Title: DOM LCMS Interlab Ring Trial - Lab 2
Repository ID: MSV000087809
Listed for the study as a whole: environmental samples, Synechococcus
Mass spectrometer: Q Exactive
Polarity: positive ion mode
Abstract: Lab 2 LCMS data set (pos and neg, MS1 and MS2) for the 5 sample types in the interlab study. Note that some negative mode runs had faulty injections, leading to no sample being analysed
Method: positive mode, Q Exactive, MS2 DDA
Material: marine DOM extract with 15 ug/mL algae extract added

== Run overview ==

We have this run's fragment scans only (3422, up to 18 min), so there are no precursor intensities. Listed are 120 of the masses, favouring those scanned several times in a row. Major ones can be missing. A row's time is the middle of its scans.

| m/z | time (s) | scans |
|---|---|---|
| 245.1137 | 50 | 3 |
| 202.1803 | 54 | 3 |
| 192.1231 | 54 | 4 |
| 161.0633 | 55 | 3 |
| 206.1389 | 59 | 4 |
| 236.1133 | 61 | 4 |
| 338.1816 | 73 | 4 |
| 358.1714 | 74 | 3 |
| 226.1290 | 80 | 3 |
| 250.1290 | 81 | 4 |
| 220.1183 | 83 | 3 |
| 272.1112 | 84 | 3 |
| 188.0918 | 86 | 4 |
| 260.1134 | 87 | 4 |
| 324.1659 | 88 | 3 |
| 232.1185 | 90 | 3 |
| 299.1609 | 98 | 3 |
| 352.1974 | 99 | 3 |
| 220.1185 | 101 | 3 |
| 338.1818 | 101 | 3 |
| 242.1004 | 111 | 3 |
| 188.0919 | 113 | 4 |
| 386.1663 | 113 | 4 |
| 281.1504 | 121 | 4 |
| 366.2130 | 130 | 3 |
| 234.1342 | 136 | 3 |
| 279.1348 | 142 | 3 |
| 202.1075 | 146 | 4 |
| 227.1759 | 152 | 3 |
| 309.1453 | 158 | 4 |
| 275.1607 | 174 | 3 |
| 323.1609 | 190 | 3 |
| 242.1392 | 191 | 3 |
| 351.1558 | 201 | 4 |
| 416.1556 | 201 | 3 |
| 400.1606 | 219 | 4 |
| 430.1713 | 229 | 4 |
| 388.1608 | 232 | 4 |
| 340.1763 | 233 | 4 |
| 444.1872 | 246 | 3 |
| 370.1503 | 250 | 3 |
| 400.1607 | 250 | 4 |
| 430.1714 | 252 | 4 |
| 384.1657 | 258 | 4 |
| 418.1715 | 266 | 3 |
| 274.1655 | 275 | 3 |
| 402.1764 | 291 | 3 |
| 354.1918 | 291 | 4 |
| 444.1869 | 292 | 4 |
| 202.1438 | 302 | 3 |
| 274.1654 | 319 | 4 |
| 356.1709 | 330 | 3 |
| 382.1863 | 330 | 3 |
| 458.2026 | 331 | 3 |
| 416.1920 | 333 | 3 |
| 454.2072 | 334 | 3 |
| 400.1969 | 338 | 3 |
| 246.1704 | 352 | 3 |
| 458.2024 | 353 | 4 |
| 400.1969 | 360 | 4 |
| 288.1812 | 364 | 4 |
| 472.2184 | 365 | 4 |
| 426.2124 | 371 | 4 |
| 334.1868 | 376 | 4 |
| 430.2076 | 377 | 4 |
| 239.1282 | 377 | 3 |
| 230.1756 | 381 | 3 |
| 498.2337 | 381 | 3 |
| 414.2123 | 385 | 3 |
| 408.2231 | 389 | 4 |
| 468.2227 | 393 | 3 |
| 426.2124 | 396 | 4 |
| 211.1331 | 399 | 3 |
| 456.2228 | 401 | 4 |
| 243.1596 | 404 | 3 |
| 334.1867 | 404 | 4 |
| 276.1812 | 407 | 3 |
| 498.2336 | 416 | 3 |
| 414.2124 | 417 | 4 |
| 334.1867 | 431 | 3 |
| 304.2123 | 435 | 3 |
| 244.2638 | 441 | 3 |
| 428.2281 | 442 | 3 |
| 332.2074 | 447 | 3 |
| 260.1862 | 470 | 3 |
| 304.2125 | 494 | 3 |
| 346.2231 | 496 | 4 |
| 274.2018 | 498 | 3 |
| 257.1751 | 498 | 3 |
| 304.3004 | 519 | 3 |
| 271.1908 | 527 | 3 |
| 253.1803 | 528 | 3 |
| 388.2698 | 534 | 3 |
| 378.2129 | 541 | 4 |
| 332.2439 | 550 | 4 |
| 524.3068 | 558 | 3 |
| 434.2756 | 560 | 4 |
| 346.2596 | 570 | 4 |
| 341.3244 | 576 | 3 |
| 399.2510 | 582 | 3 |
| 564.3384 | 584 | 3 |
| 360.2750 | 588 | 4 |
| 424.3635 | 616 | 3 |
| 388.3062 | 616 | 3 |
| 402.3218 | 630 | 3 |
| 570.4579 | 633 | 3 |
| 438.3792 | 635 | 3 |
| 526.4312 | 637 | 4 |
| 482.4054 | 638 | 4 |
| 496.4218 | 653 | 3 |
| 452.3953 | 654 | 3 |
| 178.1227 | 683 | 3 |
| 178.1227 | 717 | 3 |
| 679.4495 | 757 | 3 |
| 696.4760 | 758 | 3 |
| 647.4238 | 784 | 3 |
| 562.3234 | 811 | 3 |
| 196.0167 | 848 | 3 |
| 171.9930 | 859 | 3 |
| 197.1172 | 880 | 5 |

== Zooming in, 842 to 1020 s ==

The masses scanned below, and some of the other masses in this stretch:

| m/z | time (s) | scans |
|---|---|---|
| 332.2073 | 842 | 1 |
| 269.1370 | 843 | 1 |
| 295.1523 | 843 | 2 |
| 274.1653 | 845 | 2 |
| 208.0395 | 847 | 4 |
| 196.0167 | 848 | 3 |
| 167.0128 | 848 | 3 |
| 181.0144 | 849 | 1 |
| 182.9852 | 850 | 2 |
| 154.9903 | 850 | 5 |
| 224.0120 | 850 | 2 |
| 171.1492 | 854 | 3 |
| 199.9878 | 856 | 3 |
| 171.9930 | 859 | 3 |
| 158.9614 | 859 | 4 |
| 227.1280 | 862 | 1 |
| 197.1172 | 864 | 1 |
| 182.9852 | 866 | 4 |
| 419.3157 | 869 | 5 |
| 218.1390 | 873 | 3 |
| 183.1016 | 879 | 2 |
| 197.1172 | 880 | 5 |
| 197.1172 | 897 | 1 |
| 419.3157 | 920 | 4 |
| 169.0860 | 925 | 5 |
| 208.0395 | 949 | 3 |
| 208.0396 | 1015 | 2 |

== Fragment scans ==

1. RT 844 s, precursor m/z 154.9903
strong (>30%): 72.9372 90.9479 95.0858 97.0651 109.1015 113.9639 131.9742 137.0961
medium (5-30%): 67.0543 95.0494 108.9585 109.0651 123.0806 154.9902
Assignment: Likely iron adduct ion: FeC4H7N2O+. Estimated probability 0.92.

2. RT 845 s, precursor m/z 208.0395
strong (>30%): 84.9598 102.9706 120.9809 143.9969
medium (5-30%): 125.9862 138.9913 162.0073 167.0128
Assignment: Likely calcium adduct ion: CaC7H10N3O2+. Estimated probability 0.80.

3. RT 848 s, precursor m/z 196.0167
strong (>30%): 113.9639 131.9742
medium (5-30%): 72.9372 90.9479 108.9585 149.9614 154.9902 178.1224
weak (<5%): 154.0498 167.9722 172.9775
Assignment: Likely inorganic or metal-containing ion. Estimated probability 0.80.

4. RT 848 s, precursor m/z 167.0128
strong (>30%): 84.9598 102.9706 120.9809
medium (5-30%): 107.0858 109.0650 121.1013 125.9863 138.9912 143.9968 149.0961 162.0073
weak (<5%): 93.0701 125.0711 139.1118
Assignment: Likely inorganic or metal-containing ion. Estimated probability 0.80.

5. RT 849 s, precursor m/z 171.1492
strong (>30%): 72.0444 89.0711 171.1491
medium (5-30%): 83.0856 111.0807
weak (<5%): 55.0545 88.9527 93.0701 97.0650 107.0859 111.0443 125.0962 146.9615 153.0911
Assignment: Tentatively 3-Cyclohexyl-1,1-dimethylurea, CN(C)C(=O)NC1CCCCC1 or a related isomer (C9H18N2O, [M+H]+). Estimated probability 0.54.
Assigned peaks: 171.1491: precursor | 125.0962: C8H13O+ loss of CH6N2 | 111.0807: C7H11O+ loss of C2H8N2 | 107.0859: C8H11+ | 97.0650: C6H9O+ loss of C3H10N2 | 93.0701: C7H9+ | 89.0711: C3H9N2O+ loss of C6H10 | 83.0856: C6H11+ loss of C3H8N2O | 72.0444: C3H6NO+ loss of C6H13N | 55.0545: C4H7+ loss of C5H12N2O
Candidates for C9H18N2O [M+H]+, with the chance of each: 3-Cyclohexyl-1,1-dimethylurea, CN(C)C(=O)NC1CCCCC1 (39%) | none of these (61%)

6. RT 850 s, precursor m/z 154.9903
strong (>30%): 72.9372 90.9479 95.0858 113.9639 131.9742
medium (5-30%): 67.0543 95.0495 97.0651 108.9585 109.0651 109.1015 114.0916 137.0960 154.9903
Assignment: Likely iron adduct ion: FeC4H7N2O+. Estimated probability 0.92.

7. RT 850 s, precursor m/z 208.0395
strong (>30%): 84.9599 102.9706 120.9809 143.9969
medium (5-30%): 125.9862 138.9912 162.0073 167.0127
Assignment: Likely calcium adduct ion: CaC7H10N3O2+. Estimated probability 0.80.

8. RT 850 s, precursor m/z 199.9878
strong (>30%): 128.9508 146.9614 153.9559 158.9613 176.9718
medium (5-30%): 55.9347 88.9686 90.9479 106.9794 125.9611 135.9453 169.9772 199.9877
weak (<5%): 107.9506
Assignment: Likely inorganic or metal-containing ion. Estimated probability 0.80.

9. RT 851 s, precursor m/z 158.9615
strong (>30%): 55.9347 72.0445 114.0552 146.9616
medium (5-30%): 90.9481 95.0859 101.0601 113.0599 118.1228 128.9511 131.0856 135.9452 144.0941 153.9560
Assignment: Likely salt cluster ion. Estimated probability 0.97.

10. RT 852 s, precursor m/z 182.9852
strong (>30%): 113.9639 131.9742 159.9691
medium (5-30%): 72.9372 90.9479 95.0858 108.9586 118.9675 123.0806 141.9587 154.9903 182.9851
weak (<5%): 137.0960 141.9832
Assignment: Likely inorganic or metal-containing ion. This scan alone may not settle the call. Estimated probability 0.78.

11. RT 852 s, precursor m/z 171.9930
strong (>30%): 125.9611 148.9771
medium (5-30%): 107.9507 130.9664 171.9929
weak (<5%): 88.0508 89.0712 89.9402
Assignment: Likely inorganic or metal-containing ion. Estimated probability 0.80.

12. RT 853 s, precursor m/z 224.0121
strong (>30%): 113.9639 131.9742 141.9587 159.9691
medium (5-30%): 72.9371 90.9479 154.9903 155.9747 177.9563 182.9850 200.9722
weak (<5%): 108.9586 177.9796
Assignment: Likely inorganic or metal-containing ion. Estimated probability 0.80.

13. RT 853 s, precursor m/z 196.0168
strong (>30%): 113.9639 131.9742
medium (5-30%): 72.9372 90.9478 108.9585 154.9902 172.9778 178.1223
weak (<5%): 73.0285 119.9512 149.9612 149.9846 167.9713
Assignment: Likely inorganic or metal-containing ion. Estimated probability 0.80.

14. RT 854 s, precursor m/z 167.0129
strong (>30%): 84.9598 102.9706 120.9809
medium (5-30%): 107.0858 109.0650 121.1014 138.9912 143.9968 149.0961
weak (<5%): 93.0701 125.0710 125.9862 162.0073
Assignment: Likely inorganic or metal-containing ion. Estimated probability 0.80.

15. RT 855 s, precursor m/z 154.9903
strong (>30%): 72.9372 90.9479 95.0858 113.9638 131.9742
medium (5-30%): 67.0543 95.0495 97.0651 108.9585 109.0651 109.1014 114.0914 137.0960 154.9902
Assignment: Likely iron adduct ion: FeC4H7N2O+. Estimated probability 0.92.

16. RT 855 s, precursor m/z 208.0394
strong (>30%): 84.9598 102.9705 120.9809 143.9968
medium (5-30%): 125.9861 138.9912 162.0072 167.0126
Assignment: Likely calcium adduct ion: CaC7H10N3O2+. Estimated probability 0.80.

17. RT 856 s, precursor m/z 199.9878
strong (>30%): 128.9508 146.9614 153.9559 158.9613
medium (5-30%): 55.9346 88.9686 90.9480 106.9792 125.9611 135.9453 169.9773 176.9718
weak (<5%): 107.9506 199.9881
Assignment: Likely inorganic or metal-containing ion. Estimated probability 0.80.

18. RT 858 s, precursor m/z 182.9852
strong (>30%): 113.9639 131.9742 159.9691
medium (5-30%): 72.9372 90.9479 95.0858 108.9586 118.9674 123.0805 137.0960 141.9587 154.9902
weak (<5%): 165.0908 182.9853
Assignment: Likely inorganic or metal-containing ion. This scan alone may not settle the call. Estimated probability 0.77.

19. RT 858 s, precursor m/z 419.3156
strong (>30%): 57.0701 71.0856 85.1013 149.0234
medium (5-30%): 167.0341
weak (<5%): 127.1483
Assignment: Ion C26H43O4+, likely [M+H]+ of C26H42O4; structure open. Estimated probability 0.98. Class: Benzene and substituted derivatives.
Assigned peaks: 167.0341: C8H7O4+ | 149.0234: C8H5O3+ | 127.1483: C9H19+ | 85.1013: C6H13+ | 71.0856: C5H11+ | 57.0701: C4H9+

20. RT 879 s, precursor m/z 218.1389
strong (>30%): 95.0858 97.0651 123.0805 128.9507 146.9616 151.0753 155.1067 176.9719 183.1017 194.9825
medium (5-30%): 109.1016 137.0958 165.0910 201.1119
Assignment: Ion C10H20NO4+, likely [M+NH4]+ of C10H16O4; structure open. Estimated probability 0.96.
Assigned peaks: 201.1119: C10H17O4+ loss of NH3 | 183.1017: C10H15O3+ loss of H2O + NH3 | 165.0910: C10H13O2+ loss of 2 H2O + NH3 | 155.1067: C9H15O2+ loss of CH5NO2 | 151.0753: C9H11O2+ | 109.1016: C8H13+ loss of C2H7NO4 | 97.0651: C6H9O+ loss of C4H11NO3 | 95.0858: C7H11+ loss of C3H9NO4

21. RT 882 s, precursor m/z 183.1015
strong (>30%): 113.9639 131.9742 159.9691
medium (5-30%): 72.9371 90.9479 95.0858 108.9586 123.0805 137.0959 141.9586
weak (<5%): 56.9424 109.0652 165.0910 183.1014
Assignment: Best ion formula, uncertain: C10H15O3+. Possibly formed in the source. Some main peaks are unassigned, so the spectrum may be mixed.

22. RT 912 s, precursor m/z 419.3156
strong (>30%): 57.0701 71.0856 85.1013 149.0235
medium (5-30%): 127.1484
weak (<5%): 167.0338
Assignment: Ion C26H43O4+, likely [M+H]+ of C26H42O4; structure open. Estimated probability 0.97.
Assigned peaks: 149.0235: C8H5O3+ | 127.1484: C9H19+ | 85.1013: C6H13+ | 71.0856: C5H11+ | 57.0701: C4H9+

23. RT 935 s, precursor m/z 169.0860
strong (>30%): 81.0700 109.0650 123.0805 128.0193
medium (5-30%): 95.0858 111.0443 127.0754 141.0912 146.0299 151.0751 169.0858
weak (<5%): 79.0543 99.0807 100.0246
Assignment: Ion C9H13O3+, likely [M+H]+ of C9H12O3; structure open. Estimated probability 0.80.
Assigned peaks: 169.0858: precursor | 151.0751: C9H11O2+ loss of H2O | 141.0912: C8H13O2+ loss of CO | 127.0754: C7H11O2+ loss of C2H2O | 111.0443: C6H7O2+ loss of C3H6O | 109.0650: C7H9O+ loss of C2H4O2 | 99.0807: C6H11O+ loss of C3H2O2 | 95.0858: C7H11+ loss of C2H2O3 | 81.0700: C6H9+ loss of C3H4O3 | 79.0543: C6H7+ loss of C3H6O3
Candidates for C9H12O3 [M+H]+, with the chance of each: 3-methyl-2-(3-oxobutyl)-2H-furan-5-one, CC(=O)CCC1OC(=O)C=C1C (13%) | 3,5-dimethyl-5-(2-oxopropyl)furan-2-one, CC(=O)CC1(C)C=C(C)C(=O)O1 (13%) | CC(=O)CCC1=C(C)COC1=O (in silico) (5%) | none of these (69%)

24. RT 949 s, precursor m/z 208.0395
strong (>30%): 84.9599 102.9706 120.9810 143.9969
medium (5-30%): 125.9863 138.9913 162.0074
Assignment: Likely calcium adduct ion: CaC7H10N3O2+. Estimated probability 0.80.

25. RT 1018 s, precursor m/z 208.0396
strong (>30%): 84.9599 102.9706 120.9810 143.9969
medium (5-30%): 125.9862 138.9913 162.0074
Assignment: Likely calcium adduct ion: CaC7H10N3O2+. Estimated probability 0.80.

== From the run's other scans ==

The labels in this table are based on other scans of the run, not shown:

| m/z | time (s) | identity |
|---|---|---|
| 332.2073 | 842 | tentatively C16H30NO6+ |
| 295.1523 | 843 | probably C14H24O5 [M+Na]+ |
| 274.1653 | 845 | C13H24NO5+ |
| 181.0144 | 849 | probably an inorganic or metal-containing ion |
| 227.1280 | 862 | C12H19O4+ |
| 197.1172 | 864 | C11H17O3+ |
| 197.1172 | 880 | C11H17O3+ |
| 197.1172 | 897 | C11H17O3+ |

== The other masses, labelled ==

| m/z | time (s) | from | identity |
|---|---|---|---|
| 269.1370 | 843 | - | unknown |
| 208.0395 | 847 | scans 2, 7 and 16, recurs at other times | probably a calcium adduct ion (perhaps background, or a peak's tail) |
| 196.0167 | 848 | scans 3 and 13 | probably an inorganic or metal-containing ion |
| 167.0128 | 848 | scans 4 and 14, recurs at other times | probably an inorganic or metal-containing ion (perhaps background, or a peak's tail) |
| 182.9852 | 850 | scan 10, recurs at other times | probably an inorganic or metal-containing ion (perhaps background, or a peak's tail) |
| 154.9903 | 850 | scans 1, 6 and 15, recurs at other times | probably an iron adduct ion (perhaps background, or a peak's tail) |
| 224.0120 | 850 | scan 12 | probably an inorganic or metal-containing ion |
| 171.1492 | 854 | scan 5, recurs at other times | tentatively 3-Cyclohexyl-1,1-dimethylurea or an isomer, C9H18N2O [M+H]+ (perhaps background, or a peak's tail) |
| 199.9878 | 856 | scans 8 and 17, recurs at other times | probably an inorganic or metal-containing ion (perhaps background, or a peak's tail) |
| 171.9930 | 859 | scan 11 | probably an inorganic or metal-containing ion |
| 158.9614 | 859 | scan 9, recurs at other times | probably a salt cluster ion (perhaps background, or a peak's tail) |
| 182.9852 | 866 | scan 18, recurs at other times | probably an inorganic or metal-containing ion (perhaps background, or a peak's tail) |
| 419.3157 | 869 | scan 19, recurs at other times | probably C26H42O4 [M+H]+ (perhaps background, or a peak's tail) |
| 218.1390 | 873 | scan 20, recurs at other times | probably C10H16O4 [M+NH4]+ (perhaps background, or a peak's tail) |
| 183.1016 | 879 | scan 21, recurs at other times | tentatively C10H15O3+ (the spectrum may be mixed) (perhaps background, or a peak's tail) |
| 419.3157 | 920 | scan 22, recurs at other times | probably C26H42O4 [M+H]+ (perhaps background, or a peak's tail) |
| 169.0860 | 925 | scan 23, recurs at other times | probably C9H12O3 [M+H]+ (perhaps background, or a peak's tail) |
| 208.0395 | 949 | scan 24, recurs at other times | probably a calcium adduct ion (perhaps background, or a peak's tail) |
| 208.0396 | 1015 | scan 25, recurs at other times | probably a calcium adduct ion (perhaps background, or a peak's tail) |